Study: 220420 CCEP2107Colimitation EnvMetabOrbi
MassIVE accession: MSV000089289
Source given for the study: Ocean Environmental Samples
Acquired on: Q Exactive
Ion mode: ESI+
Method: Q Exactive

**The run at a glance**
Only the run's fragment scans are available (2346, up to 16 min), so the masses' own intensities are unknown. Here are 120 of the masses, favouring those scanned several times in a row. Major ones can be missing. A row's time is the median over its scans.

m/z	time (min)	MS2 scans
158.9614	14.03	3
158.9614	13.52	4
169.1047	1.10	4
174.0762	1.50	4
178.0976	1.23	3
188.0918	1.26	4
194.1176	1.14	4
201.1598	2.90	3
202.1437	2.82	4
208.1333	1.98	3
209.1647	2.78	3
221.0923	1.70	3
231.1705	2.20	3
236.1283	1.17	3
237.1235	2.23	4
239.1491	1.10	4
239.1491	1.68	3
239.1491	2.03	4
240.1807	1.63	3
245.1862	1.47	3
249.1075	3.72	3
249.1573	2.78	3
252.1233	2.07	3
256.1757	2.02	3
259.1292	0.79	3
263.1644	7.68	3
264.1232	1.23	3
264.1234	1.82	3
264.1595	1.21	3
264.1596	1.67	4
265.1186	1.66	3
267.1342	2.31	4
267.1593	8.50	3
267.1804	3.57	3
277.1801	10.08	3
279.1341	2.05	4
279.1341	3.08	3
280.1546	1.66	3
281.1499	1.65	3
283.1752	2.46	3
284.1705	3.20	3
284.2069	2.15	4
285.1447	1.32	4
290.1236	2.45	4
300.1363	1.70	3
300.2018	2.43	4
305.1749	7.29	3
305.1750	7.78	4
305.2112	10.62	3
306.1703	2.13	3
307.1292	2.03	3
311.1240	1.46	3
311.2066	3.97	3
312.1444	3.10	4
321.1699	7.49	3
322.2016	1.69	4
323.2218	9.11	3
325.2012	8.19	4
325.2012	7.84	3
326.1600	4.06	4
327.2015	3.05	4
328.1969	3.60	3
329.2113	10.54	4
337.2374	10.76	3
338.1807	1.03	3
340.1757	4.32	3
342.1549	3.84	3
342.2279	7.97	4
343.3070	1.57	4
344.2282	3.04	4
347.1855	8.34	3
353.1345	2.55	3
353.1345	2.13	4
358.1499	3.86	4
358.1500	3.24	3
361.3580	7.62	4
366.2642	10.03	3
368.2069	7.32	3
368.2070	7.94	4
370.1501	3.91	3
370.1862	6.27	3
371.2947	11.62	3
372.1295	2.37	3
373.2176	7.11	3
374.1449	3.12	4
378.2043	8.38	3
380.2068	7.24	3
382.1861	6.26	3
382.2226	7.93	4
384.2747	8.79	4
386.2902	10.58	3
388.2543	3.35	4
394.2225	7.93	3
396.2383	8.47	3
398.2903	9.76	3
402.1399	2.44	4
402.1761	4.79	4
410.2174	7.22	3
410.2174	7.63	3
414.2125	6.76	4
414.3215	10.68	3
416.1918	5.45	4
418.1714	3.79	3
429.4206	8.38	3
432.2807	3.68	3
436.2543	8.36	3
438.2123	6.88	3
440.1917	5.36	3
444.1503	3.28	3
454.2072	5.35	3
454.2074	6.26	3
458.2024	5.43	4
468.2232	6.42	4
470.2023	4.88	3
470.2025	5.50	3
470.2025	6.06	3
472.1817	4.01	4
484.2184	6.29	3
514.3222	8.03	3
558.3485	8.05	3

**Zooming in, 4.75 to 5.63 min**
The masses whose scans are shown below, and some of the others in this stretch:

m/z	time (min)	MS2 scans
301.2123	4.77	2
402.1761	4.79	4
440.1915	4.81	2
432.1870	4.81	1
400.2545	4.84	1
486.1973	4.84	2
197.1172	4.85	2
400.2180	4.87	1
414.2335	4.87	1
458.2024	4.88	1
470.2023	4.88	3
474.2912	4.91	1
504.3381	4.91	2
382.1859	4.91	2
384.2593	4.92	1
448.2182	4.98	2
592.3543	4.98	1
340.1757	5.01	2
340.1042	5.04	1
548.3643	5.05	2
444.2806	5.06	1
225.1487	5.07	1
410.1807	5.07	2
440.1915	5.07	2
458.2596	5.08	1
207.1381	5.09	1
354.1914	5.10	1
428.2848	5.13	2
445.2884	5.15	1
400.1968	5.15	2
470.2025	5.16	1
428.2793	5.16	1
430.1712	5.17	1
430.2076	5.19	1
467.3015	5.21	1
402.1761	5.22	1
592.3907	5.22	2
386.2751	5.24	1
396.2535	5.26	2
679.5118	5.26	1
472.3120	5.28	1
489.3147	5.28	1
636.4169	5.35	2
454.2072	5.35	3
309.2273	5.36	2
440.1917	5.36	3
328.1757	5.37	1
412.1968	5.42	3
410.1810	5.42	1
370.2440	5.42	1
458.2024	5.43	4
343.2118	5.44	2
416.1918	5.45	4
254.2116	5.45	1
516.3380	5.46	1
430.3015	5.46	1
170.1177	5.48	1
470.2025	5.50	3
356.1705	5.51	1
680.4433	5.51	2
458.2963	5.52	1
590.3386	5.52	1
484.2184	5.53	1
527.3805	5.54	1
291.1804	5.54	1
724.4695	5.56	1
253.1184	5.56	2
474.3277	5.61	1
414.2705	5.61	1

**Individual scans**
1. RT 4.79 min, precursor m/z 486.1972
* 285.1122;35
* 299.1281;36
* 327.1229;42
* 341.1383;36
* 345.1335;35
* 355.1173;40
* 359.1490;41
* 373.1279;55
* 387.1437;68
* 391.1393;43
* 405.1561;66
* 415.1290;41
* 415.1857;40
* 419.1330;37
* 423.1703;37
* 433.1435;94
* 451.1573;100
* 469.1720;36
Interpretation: The ion is C22H32NO11+.
Peaks:
- 469.1720 C22H29O11+ loss of NH3
- 419.1330 C21H23O9+
- 391.1393 C20H23O8+
- 387.1437 C21H23O7+
- 373.1279 C20H21O7+
- 359.1490 C20H23O6+
- 355.1173 C20H19O6+
- 345.1335 C19H21O6+
- 341.1383 C20H21O5+
- 327.1229 C19H19O5+

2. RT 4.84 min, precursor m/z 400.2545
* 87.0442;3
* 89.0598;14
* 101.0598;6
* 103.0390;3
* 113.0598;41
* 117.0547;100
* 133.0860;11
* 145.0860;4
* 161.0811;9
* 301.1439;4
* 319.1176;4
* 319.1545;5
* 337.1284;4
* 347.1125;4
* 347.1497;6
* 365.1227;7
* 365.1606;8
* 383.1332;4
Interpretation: Tentatively CCOC(=O)CCOCCOCCOCCOCCOCCOCCO or a related isomer (C17H34O9, [M+NH4]+).
Structure candidates for C17H34O9 [M+NH4]+, most likely first:
- CCOC(=O)CCOCCOCCOCCOCCOCCOCCO 27%
- COCCOCCOCCOCCOCCOCCOCCC(=O)OC 3%
- not listed 70%
Peaks:
- 161.0811 C7H13O4+
- 145.0860 C7H13O3+
- 133.0860 C6H13O3+
- 117.0547 C5H9O3+
- 113.0598 C6H9O2+
- 101.0598 C5H9O2+
- 89.0598 C4H9O2+

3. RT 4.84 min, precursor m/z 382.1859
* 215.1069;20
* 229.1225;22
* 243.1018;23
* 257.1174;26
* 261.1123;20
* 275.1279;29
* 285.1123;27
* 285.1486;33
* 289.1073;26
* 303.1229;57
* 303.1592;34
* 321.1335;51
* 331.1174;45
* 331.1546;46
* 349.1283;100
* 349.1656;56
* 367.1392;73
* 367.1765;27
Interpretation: Ion formula probably C19H28NO7+.
Peaks:
- 321.1335 C17H21O6+ loss of C2H7NO
- 303.1592 C18H23O4+ loss of CH5NO3
- 303.1229 C17H19O5+
- 289.1073 C16H17O5+
- 285.1486 C18H21O3+
- 285.1123 C17H17O4+
- 275.1279 C16H19O4+
- 261.1123 C15H17O4+
- 257.1174 C16H17O3+
- 229.1225 C15H17O2+
- 215.1069 C14H15O2+

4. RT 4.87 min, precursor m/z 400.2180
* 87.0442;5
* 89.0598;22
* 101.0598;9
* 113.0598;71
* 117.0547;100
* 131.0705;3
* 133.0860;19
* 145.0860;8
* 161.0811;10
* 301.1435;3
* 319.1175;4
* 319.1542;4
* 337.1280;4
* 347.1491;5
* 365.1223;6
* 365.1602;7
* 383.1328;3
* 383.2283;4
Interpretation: Tentatively COC(=O)COCCOCCOCCOCCOCCOCC(=O)OC or a related isomer (C16H30O10, [M+NH4]+).
Structure candidates for C16H30O10 [M+NH4]+, most likely first:
- COC(=O)COCCOCCOCCOCCOCCOCC(=O)OC 7%
- O=C(O)CCOCCOCCOCCOCCOCCOCCC(=O)O 7%
- not listed 86%
Peaks:
- 161.0811 C7H13O4+
- 145.0860 C7H13O3+
- 133.0860 C6H13O3+
- 117.0547 C5H9O3+
- 113.0598 C6H9O2+
- 101.0598 C5H9O2+
- 89.0598 C4H9O2+
- 87.0442 C4H7O2+

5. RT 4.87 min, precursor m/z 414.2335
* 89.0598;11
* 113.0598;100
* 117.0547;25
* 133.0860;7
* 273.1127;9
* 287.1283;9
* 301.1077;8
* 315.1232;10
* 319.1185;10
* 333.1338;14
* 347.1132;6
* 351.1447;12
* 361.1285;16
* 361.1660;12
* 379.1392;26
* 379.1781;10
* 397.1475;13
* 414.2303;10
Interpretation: Ion formula probably C17H36NO10+.
Peaks:
- 414.2303 C17H36NO10+ precursor
- 133.0860 C6H13O3+
- 117.0547 C5H9O3+
- 113.0598 C6H9O2+
- 89.0598 C4H9O2+

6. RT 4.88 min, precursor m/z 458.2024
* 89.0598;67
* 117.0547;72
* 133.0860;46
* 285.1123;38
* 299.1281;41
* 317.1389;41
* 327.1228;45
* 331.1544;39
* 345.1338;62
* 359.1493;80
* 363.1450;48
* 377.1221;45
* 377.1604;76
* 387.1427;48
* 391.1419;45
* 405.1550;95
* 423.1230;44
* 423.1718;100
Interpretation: The ion is C21H32NO10+.
Peaks:
- 405.1550 C21H25O8+ loss of 2 H2O + NH3
- 377.1604 C20H25O7+
- 363.1450 C19H23O7+
- 359.1493 C20H23O6+
- 345.1338 C19H21O6+
- 331.1544 C19H23O5+
- 327.1228 C19H19O5+
- 317.1389 C18H21O5+
- 299.1281 C18H19O4+
- 133.0860 C6H13O3+
- 117.0547 C5H9O3+
- 89.0598 C4H9O2+

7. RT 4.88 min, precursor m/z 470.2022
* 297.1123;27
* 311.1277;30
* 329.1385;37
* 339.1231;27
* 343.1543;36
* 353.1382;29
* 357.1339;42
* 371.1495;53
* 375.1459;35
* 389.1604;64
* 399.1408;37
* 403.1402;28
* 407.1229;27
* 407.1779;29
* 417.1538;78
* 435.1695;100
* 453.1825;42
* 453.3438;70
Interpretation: The ion is C22H32NO10+.
Peaks:
- 417.1538 C22H25O8+ loss of 2 H2O + NH3
- 407.1779 C17H29NO10+•
- 403.1402 C21H23O8+
- 389.1604 C21H25O7+
- 371.1495 C21H23O6+
- 357.1339 C20H21O6+
- 353.1382 C21H21O5+
- 343.1543 C20H23O5+
- 339.1231 C20H19O5+
- 329.1385 C19H21O5+
- 311.1277 C19H19O4+

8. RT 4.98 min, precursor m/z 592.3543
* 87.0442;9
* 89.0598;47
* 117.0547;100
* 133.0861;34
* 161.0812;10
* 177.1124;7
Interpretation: Likely COC(=O)COCCOCCOCCOCCOCCOCCOCCOCCOCCOCCOCCO (C25H50O14, [M+NH4]+).
Structure candidates for C25H50O14 [M+NH4]+, most likely first:
- COC(=O)COCCOCCOCCOCCOCCOCCOCCOCCOCCOCCOCCO 74%
- not listed 26%
Peaks:
- 177.1124 C8H17O4+ (piece *CCOCCOCCOCCO)
- 161.0812 C7H13O4+
- 133.0861 C6H13O3+ (piece *CCOCCOCCO)
- 117.0547 C5H9O3+
- 89.0598 C4H9O2+ (piece *CCOCCO)
- 87.0442 C4H7O2+

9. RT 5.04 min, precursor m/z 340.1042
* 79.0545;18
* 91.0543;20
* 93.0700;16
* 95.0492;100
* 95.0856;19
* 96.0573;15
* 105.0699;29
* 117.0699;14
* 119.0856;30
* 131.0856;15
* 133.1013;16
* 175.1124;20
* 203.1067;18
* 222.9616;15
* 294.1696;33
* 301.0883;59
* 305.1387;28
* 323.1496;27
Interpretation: Low-mass fragments fit 133.1013 C10H13+, 131.0856 C10H11+, 119.0856 C9H11+, 117.0699 C9H9+, 105.0699 C8H9+, 95.0856 C7H11+, 95.0492 C6H7O+, 93.0700 C7H9+, 91.0543 C7H7+, 79.0545 C6H7+. Often a marker: 91.0543 (benzyl or tropylium); isomers are possible. No confident formula. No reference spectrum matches.

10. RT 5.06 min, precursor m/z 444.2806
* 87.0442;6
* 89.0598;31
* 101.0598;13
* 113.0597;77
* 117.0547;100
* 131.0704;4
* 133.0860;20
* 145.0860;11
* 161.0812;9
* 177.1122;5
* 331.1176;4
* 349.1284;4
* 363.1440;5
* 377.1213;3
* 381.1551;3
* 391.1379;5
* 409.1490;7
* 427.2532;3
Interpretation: Tentatively CCOC(=O)CCOCCOCCOCCOCCOCCOCCOCCO or a related isomer (C19H38O10, [M+NH4]+).
Structure candidates for C19H38O10 [M+NH4]+, most likely first:
- CCOC(=O)CCOCCOCCOCCOCCOCCOCCOCCO 22%
- COCCOCCOCCOCCOCCOCCOCCOCCC(=O)OC 3%
- not listed 75%
Peaks:
- 177.1122 C8H17O4+
- 161.0812 C7H13O4+
- 145.0860 C7H13O3+
- 133.0860 C6H13O3+
- 117.0547 C5H9O3+
- 113.0597 C6H9O2+
- 101.0598 C5H9O2+
- 89.0598 C4H9O2+
- 87.0442 C4H7O2+

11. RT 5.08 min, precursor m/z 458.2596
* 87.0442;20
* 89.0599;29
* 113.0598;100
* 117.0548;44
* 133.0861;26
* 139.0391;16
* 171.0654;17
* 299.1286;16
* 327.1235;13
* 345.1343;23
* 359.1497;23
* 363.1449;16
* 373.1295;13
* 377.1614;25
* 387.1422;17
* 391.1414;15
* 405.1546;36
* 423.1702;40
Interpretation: Ion C19H40NO11+, likely [M+NH4]+ of C19H36O11; structure open. Some main peaks are unassigned, so the spectrum may be mixed.

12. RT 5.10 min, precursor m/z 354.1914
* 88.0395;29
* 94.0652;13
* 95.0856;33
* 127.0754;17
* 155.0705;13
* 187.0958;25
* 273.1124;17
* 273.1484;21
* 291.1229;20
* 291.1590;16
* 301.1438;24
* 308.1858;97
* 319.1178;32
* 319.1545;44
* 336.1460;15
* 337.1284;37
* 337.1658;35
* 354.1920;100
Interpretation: Ion C18H28NO6+, likely [M+H]+ of C18H27NO6; structure open.
Peaks:
- 354.1920 C18H28NO6+ precursor
- 337.1658 C18H25O6+ loss of NH3
- 319.1545 C18H23O5+ loss of H2O + NH3
- 308.1858 C17H26NO4+ loss of CH2O2
- 301.1438 C18H21O4+ loss of 2 H2O + NH3
- 291.1590 C17H23O4+ loss of CH5NO2
- 291.1229 C16H19O5+
- 273.1484 C17H21O3+
- 273.1124 C16H17O4+
- 187.0958 C9H15O4+
- 155.0705 C8H11O3+
- 127.0754 C7H11O2+
- 95.0856 C7H11+
- 94.0652 C6H8N+
- 88.0395 C3H6NO2+

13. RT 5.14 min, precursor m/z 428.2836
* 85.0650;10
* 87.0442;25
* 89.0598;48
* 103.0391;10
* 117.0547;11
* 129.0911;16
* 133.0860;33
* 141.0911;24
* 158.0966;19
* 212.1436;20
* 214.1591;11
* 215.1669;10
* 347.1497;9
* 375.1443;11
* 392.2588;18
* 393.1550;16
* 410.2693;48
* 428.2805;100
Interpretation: Low-mass fragments fit 158.0966 C11H12N+, 141.0911 C8H13O2+, 133.0860 C6H13O3+, 129.0911 C7H13O2+, 117.0547 C5H9O3+, 103.0391 C4H7O3+, 89.0598 C4H9O2+, 87.0442 C4H7O2+, 85.0650 C5H9O+. Often a marker: 133.0860 (polyethylene glycol unit), 89.0598 (polyethylene glycol unit); isomers are possible. No confident formula. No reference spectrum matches.

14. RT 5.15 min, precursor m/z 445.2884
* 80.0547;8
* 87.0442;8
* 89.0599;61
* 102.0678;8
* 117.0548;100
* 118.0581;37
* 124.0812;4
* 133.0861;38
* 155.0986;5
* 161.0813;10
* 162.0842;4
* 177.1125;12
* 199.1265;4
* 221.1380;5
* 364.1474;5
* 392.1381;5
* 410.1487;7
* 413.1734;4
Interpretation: Low-mass fragments fit 161.0813 C7H13O4+, 133.0861 C6H13O3+, 117.0548 C5H9O3+, 89.0599 C4H9O2+, 87.0442 C4H7O2+. Often a marker: 133.0861 (polyethylene glycol unit), 89.0599 (polyethylene glycol unit); isomers are possible. No confident formula. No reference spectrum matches.

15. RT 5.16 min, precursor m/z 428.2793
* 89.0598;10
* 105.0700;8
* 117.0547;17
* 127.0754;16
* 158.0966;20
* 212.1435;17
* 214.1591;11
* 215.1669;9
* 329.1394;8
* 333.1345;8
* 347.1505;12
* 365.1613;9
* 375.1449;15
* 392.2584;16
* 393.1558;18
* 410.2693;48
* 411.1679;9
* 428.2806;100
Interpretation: Ion formula probably C26H38NO4+.
Peaks:
- 428.2806 C26H38NO4+ precursor
- 410.2693 C26H36NO3+ loss of H2O
- 392.2584 C26H34NO2+ loss of 2 H2O
- 215.1669 C15H21N+•
- 214.1591 C15H20N+
- 212.1435 C15H18N+
- 158.0966 C11H12N+
- 127.0754 C7H11O2+
- 117.0547 C5H9O3+
- 105.0700 C8H9+

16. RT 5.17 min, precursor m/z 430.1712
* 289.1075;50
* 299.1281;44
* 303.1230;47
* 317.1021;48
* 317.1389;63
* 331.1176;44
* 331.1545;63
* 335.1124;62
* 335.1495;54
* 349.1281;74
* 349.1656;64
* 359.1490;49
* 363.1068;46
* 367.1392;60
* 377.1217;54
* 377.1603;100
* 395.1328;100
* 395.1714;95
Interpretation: Ion C19H28NO10+, likely [M+NH4]+ of C19H24O10; structure open.
Peaks:
- 367.1392 C18H23O8+ loss of CH5NO2
- 363.1068 C18H19O8+
- 349.1281 C18H21O7+
- 335.1495 C18H23O6+ loss of CH5NO4
- 335.1124 C17H19O7+
- 331.1176 C18H19O6+
- 317.1389 C18H21O5+
- 317.1021 C17H17O6+
- 303.1230 C17H19O5+
- 299.1281 C18H19O4+
- 289.1075 C16H17O5+

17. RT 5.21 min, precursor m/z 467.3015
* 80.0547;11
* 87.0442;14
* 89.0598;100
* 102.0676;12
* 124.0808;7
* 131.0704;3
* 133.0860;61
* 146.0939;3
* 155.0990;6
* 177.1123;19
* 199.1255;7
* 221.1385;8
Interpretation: Low-mass fragments fit 133.0860 C6H13O3+, 89.0598 C4H9O2+, 87.0442 C4H7O2+. Often a marker: 133.0860 (polyethylene glycol unit), 89.0598 (polyethylene glycol unit); isomers are possible. No confident formula. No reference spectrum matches.

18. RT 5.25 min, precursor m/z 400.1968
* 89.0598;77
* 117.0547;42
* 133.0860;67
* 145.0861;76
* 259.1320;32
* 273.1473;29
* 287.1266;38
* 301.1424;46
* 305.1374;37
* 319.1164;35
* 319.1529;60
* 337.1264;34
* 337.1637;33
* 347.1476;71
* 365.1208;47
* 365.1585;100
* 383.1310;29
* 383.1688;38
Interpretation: Ion C19H30NO8+, likely [M+NH4]+ of C19H26O8; structure open.

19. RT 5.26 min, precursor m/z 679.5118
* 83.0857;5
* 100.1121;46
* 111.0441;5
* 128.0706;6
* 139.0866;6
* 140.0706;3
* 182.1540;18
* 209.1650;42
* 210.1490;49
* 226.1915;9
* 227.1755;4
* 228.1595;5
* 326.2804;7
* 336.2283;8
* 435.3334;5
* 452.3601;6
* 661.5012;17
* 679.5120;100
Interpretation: Tentatively O=C1CCCCC(=O)NCCCCCCNC(=O)CCCCC(=O)NCCCCCCNC(=O)CCCCC(=O)NCCCCCCN1 or a related isomer (C36H66N6O6, [M+H]+). Likely class: Lactams.
Structure candidates for C36H66N6O6 [M+H]+, most likely first:
- O=C1CCCCC(=O)NCCCCCCNC(=O)CCCCC(=O)NCCCCCCNC(=O)CCCCC(=O)NCCCCCCN1 35%
- not listed 65%
Peaks:
- 679.5120 C36H67N6O6+ precursor
- 661.5012 C36H65N6O5+ loss of H2O
- 452.3601 C24H46N5O3+
- 435.3334 C24H43N4O3+
- 336.2283 C18H30N3O3+
- 326.2804 C18H36N3O2+
- 228.1595 C12H22NO3+
- 227.1755 C12H23N2O2+
- 226.1915 C12H24N3O+
- 210.1490 C12H20NO2+
- 209.1650 C12H21N2O+
- 182.1540 C11H20NO+
- 140.0706 C7H10NO2+
- 139.0866 C7H11N2O+
- 128.0706 C6H10NO2+
- 111.0441 C6H7O2+
- 100.1121 C6H14N+
- 83.0857 C6H11+

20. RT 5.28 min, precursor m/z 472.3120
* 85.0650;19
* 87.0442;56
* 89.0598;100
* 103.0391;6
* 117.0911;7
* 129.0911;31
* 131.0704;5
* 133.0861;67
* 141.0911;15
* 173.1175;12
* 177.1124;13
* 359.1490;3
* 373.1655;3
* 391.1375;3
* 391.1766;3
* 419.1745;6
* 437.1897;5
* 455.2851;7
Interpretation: [M+NH4]+ of C21H42O10; best candidate, uncertain: C=CCOCCOCCOCCOCCOCCOCCOCCOCCOCCO.
Structure candidates for C21H42O10 [M+NH4]+, most likely first:
- C=CCOCCOCCOCCOCCOCCOCCOCCOCCOCCO 59%
- not listed 41%
Peaks:
- 455.2851 C21H43O10+ loss of NH3
- 177.1124 C8H17O4+
- 173.1175 C9H17O3+
- 141.0911 C8H13O2+
- 133.0861 C6H13O3+
- 131.0704 C6H11O3+
- 129.0911 C7H13O2+
- 117.0911 C6H13O2+
- 103.0391 C4H7O3+
- 89.0598 C4H9O2+
- 87.0442 C4H7O2+
- 85.0650 C5H9O+

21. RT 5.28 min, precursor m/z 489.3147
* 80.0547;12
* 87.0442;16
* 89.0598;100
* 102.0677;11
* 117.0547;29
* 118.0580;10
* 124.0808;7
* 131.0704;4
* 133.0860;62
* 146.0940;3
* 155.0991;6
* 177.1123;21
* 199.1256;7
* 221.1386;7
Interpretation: Low-mass fragments fit 133.0860 C6H13O3+, 117.0547 C5H9O3+, 89.0598 C4H9O2+, 87.0442 C4H7O2+. Often a marker: 133.0860 (polyethylene glycol unit), 89.0598 (polyethylene glycol unit); isomers are possible. No confident formula. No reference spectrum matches.

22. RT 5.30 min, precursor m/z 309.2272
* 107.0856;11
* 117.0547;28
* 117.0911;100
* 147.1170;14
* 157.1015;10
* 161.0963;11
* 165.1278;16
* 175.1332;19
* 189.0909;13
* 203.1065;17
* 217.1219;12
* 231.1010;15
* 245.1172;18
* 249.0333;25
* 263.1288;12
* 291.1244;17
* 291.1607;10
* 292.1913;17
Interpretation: Tentatively PPG (5), CC(O)COC(C)COC(C)COC(C)COC(C)CO or a related isomer (C15H32O6, [M+H]+).
Peaks:
- 175.1332 C9H19O3+
- 165.1278 C11H17O+
- 161.0963 C11H13O+
- 157.1015 C12H13+
- 147.1170 C11H15+
- 117.0911 C6H13O2+
- 117.0547 C5H9O3+
- 107.0856 C8H11+

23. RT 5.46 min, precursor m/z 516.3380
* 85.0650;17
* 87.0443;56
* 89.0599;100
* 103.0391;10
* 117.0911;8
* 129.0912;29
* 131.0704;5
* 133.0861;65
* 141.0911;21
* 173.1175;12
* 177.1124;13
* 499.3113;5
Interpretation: Tentatively C=CCOCCOCCOCCOCCOCCOCCOCCOCCOCCOCCO or a related isomer (C23H46O11, [M+NH4]+).
Structure candidates for C23H46O11 [M+NH4]+, most likely first:
- C=CCOCCOCCOCCOCCOCCOCCOCCOCCOCCOCCO 31%
- not listed 69%
Peaks:
- 499.3113 C23H47O11+ loss of NH3
- 177.1124 C8H17O4+
- 173.1175 C9H17O3+
- 141.0911 C8H13O2+
- 133.0861 C6H13O3+
- 131.0704 C6H11O3+
- 129.0912 C7H13O2+
- 117.0911 C6H13O2+
- 103.0391 C4H7O3+
- 89.0599 C4H9O2+
- 87.0443 C4H7O2+
- 85.0650 C5H9O+

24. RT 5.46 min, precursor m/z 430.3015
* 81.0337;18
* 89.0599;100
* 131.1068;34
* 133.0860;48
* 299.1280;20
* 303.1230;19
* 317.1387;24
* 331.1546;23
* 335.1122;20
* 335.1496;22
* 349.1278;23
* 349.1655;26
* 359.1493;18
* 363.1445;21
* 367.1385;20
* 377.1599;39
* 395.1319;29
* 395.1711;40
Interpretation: The ion is C19H44NO9+. This scan alone may not settle the call. Some main peaks are unassigned, so the spectrum may be mixed.

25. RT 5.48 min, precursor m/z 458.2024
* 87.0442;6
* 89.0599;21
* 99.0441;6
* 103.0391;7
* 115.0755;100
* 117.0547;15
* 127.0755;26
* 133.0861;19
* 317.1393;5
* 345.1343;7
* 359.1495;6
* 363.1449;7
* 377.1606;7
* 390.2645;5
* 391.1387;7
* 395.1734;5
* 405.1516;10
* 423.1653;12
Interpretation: Ion C21H32NO10+, likely [M+NH4]+ of C21H28O10; structure open.
Peaks:
- 423.1653 C21H27O9+ loss of H2O + NH3
- 391.1387 C20H23O8+
- 377.1606 C20H25O7+
- 363.1449 C19H23O7+
- 359.1495 C20H23O6+
- 345.1343 C19H21O6+
- 317.1393 C18H21O5+
- 133.0861 C6H13O3+
- 127.0755 C7H11O2+
- 117.0547 C5H9O3+
- 115.0755 C6H11O2+
- 103.0391 C4H7O3+
- 99.0441 C5H7O2+
- 89.0599 C4H9O2+
- 87.0442 C4H7O2+

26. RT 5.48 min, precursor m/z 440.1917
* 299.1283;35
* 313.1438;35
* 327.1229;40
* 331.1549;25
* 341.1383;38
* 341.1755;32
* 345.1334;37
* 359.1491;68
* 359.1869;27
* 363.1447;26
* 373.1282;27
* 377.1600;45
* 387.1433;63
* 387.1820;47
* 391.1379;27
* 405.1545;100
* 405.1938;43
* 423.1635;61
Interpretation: Ion C21H30NO9+, likely [M+NH4]+ of C21H26O9; structure open.
Peaks:
- 405.1545 C21H25O8+ loss of H2O + NH3
- 387.1433 C21H23O7+ loss of 2 H2O + NH3
- 377.1600 C20H25O7+ loss of CH5NO2
- 373.1282 C20H21O7+
- 363.1447 C19H23O7+ loss of C2H7NO2
- 359.1491 C20H23O6+
- 345.1334 C19H21O6+
- 341.1383 C20H21O5+
- 331.1549 C19H23O5+
- 327.1229 C19H19O5+
- 313.1438 C19H21O4+
- 299.1283 C18H19O4+

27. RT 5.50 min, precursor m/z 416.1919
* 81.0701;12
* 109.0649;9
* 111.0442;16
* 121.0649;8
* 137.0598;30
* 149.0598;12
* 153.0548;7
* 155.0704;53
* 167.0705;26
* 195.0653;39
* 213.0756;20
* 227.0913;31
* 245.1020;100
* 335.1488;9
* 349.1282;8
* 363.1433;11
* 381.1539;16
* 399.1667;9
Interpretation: Ion C19H30NO9+, likely [M+NH4]+ of C19H26O9; structure open.
Peaks:
- 381.1539 C19H25O8+ loss of H2O + NH3
- 363.1433 C19H23O7+ loss of 2 H2O + NH3
- 349.1282 C18H21O7+
- 335.1488 C18H23O6+
- 245.1020 C11H17O6+
- 227.0913 C11H15O5+
- 213.0756 C10H13O5+
- 195.0653 C10H11O4+
- 167.0705 C9H11O3+
- 155.0704 C8H11O3+
- 153.0548 C8H9O3+
- 149.0598 C9H9O2+
- 137.0598 C8H9O2+
- 121.0649 C8H9O+
- 111.0442 C6H7O2+
- 109.0649 C7H9O+
- 81.0701 C6H9+

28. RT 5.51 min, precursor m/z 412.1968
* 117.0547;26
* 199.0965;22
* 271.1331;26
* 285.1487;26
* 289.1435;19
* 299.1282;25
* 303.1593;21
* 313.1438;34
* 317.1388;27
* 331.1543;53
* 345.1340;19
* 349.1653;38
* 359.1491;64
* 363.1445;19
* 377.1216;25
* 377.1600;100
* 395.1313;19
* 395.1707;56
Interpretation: Ion C20H30NO8+, likely [M+NH4]+ of C20H26O8; structure open.
Peaks:
- 395.1707 C20H27O8+ loss of NH3
- 377.1600 C20H25O7+ loss of H2O + NH3
- 363.1445 C19H23O7+
- 359.1491 C20H23O6+ loss of 2 H2O + NH3
- 349.1653 C19H25O6+ loss of CH5NO2
- 345.1340 C19H21O6+
- 331.1543 C19H23O5+
- 317.1388 C18H21O5+
- 313.1438 C19H21O4+
- 303.1593 C18H23O4+
- 299.1282 C18H19O4+
- 289.1435 C17H21O4+
- 285.1487 C18H21O3+
- 271.1331 C17H19O3+
- 199.0965 C10H15O4+
- 117.0547 C5H9O3+

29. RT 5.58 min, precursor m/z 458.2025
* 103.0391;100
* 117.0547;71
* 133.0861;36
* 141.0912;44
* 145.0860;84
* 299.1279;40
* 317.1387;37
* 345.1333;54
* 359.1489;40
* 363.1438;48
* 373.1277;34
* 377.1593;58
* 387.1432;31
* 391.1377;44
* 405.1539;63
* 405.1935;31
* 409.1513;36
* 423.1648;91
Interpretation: Ion C21H32NO10+, likely [M+NH4]+ of C21H28O10; structure open.
Peaks:
- 423.1648 C21H27O9+ loss of H2O + NH3
- 405.1539 C21H25O8+ loss of 2 H2O + NH3
- 387.1432 C21H23O7+
- 377.1593 C20H25O7+
- 373.1277 C20H21O7+
- 363.1438 C19H23O7+
- 359.1489 C20H23O6+
- 345.1333 C19H21O6+
- 317.1387 C18H21O5+
- 299.1279 C18H19O4+
- 145.0860 C7H13O3+
- 141.0912 C8H13O2+
- 133.0861 C6H13O3+
- 117.0547 C5H9O3+
- 103.0391 C4H7O3+

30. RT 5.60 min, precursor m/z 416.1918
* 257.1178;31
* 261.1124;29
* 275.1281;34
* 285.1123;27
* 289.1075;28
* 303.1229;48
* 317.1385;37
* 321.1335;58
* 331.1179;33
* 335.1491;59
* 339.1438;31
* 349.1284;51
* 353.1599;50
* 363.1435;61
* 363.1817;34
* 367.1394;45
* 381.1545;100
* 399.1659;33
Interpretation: Ion C19H30NO9+, likely [M+NH4]+ of C19H26O9; structure open.
Peaks:
- 399.1659 C19H27O9+ loss of NH3
- 381.1545 C19H25O8+ loss of H2O + NH3
- 367.1394 C18H23O8+
- 363.1435 C19H23O7+ loss of 2 H2O + NH3
- 353.1599 C18H25O7+ loss of CH5NO2
- 349.1284 C18H21O7+
- 339.1438 C17H23O7+ loss of C2H7NO2
- 335.1491 C18H23O6+
- 331.1179 C18H19O6+
- 321.1335 C17H21O6+
- 317.1385 C18H21O5+
- 303.1229 C17H19O5+
- 289.1075 C16H17O5+
- 285.1123 C17H17O4+
- 275.1281 C16H19O4+
- 257.1178 C16H17O3+

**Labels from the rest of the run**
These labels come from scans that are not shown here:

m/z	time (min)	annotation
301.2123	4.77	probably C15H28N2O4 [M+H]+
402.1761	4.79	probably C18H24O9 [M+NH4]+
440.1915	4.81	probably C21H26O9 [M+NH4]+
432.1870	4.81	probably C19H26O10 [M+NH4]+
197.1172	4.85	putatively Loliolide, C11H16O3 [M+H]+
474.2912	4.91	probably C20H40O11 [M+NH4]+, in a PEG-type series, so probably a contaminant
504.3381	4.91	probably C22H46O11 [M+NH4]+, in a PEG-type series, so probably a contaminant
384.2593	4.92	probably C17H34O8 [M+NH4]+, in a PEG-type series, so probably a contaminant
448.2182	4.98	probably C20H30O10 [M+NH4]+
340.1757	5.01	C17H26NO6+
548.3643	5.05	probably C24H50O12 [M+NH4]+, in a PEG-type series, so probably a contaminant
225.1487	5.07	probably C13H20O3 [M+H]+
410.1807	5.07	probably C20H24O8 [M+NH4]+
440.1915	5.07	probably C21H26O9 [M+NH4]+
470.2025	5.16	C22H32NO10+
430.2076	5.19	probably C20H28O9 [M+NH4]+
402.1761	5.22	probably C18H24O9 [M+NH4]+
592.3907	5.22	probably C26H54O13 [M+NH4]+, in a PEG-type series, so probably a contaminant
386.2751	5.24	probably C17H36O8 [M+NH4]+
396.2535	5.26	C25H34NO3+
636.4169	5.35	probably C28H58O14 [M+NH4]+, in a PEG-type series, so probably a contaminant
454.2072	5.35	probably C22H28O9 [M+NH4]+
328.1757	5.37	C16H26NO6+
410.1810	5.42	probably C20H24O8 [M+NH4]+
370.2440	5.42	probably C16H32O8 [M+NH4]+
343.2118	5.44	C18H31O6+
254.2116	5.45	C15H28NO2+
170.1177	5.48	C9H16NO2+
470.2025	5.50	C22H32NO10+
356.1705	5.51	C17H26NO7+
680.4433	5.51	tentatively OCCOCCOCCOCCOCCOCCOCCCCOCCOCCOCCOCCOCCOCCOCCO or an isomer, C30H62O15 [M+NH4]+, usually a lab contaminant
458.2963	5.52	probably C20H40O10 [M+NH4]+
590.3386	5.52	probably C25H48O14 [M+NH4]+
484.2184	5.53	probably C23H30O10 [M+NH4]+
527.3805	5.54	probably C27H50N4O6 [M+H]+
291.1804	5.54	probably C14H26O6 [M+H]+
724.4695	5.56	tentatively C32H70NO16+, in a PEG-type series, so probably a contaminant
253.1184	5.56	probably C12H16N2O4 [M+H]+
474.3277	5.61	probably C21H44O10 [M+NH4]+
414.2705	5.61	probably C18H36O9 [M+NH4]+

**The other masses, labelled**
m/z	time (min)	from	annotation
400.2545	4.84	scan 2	tentatively CCOC(=O)CCOCCOCCOCCOCCOCCOCCO or an isomer, C17H34O9 [M+NH4]+, usually a lab contaminant
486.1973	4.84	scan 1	C22H32NO11+
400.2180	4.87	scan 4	tentatively COC(=O)COCCOCCOCCOCCOCCOCC(=O)OC or an isomer, C16H30O10 [M+NH4]+, usually a lab contaminant
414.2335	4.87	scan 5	tentatively C17H36NO10+
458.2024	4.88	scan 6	C21H32NO10+
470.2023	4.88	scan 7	C22H32NO10+
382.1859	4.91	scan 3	tentatively C19H28NO7+
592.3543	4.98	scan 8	likely COC(=O)COCCOCCOCCOCCOCCOCCOCCOCCOCCOCCOCCO, C25H50O14 [M+NH4]+, usually a lab contaminant
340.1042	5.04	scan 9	unassigned
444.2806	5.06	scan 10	tentatively CCOC(=O)CCOCCOCCOCCOCCOCCOCCOCCO or an isomer, C19H38O10 [M+NH4]+, usually a lab contaminant
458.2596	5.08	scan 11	probably C19H36O11 [M+NH4]+ (the spectrum may be mixed)
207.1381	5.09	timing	probably [M+H-H2O]+ of the molecule that gives 225.1487 (C13H20O3)
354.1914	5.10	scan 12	probably C18H27NO6 [M+H]+
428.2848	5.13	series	probably a PEG-type polymer or detergent, in a series with steps of C2H4O
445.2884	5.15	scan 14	unassigned
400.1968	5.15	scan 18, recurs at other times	probably C19H26O8 [M+NH4]+ (perhaps background, or a peak's tail)
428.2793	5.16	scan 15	tentatively C26H38NO4+
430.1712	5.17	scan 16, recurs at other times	probably C19H24O10 [M+NH4]+ (perhaps background, or a peak's tail)
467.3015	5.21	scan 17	unassigned
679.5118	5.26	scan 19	tentatively O=C1CCCCC(=O)NCCCCCCNC(=O)CCCCC(=O)NCCCCCCNC(=O)CCCCC(=O)NCCCCCCN1 or an isomer, C36H66N6O6 [M+H]+, usually a lab contaminant
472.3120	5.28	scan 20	tentatively C=CCOCCOCCOCCOCCOCCOCCOCCOCCOCCO, C21H42O10 [M+NH4]+, usually a lab contaminant
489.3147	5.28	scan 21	unassigned
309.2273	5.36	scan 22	tentatively PPG (5) or an isomer, C15H32O6 [M+H]+, usually a lab contaminant
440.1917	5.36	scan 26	probably C21H26O9 [M+NH4]+
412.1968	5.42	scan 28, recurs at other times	probably C20H26O8 [M+NH4]+ (perhaps background, or a peak's tail)
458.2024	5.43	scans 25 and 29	probably C21H28O10 [M+NH4]+
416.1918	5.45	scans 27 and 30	probably C19H26O9 [M+NH4]+
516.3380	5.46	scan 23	tentatively C=CCOCCOCCOCCOCCOCCOCCOCCOCCOCCOCCO or an isomer, C23H46O11 [M+NH4]+, usually a lab contaminant
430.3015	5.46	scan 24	probably C19H44NO9+ (the spectrum may be mixed)

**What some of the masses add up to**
- At 5.07 min, 2 masses probably come from one molecule, C13H20O3: 225.1487 [M+H]+ and 207.1381 [M+H-H2O]+.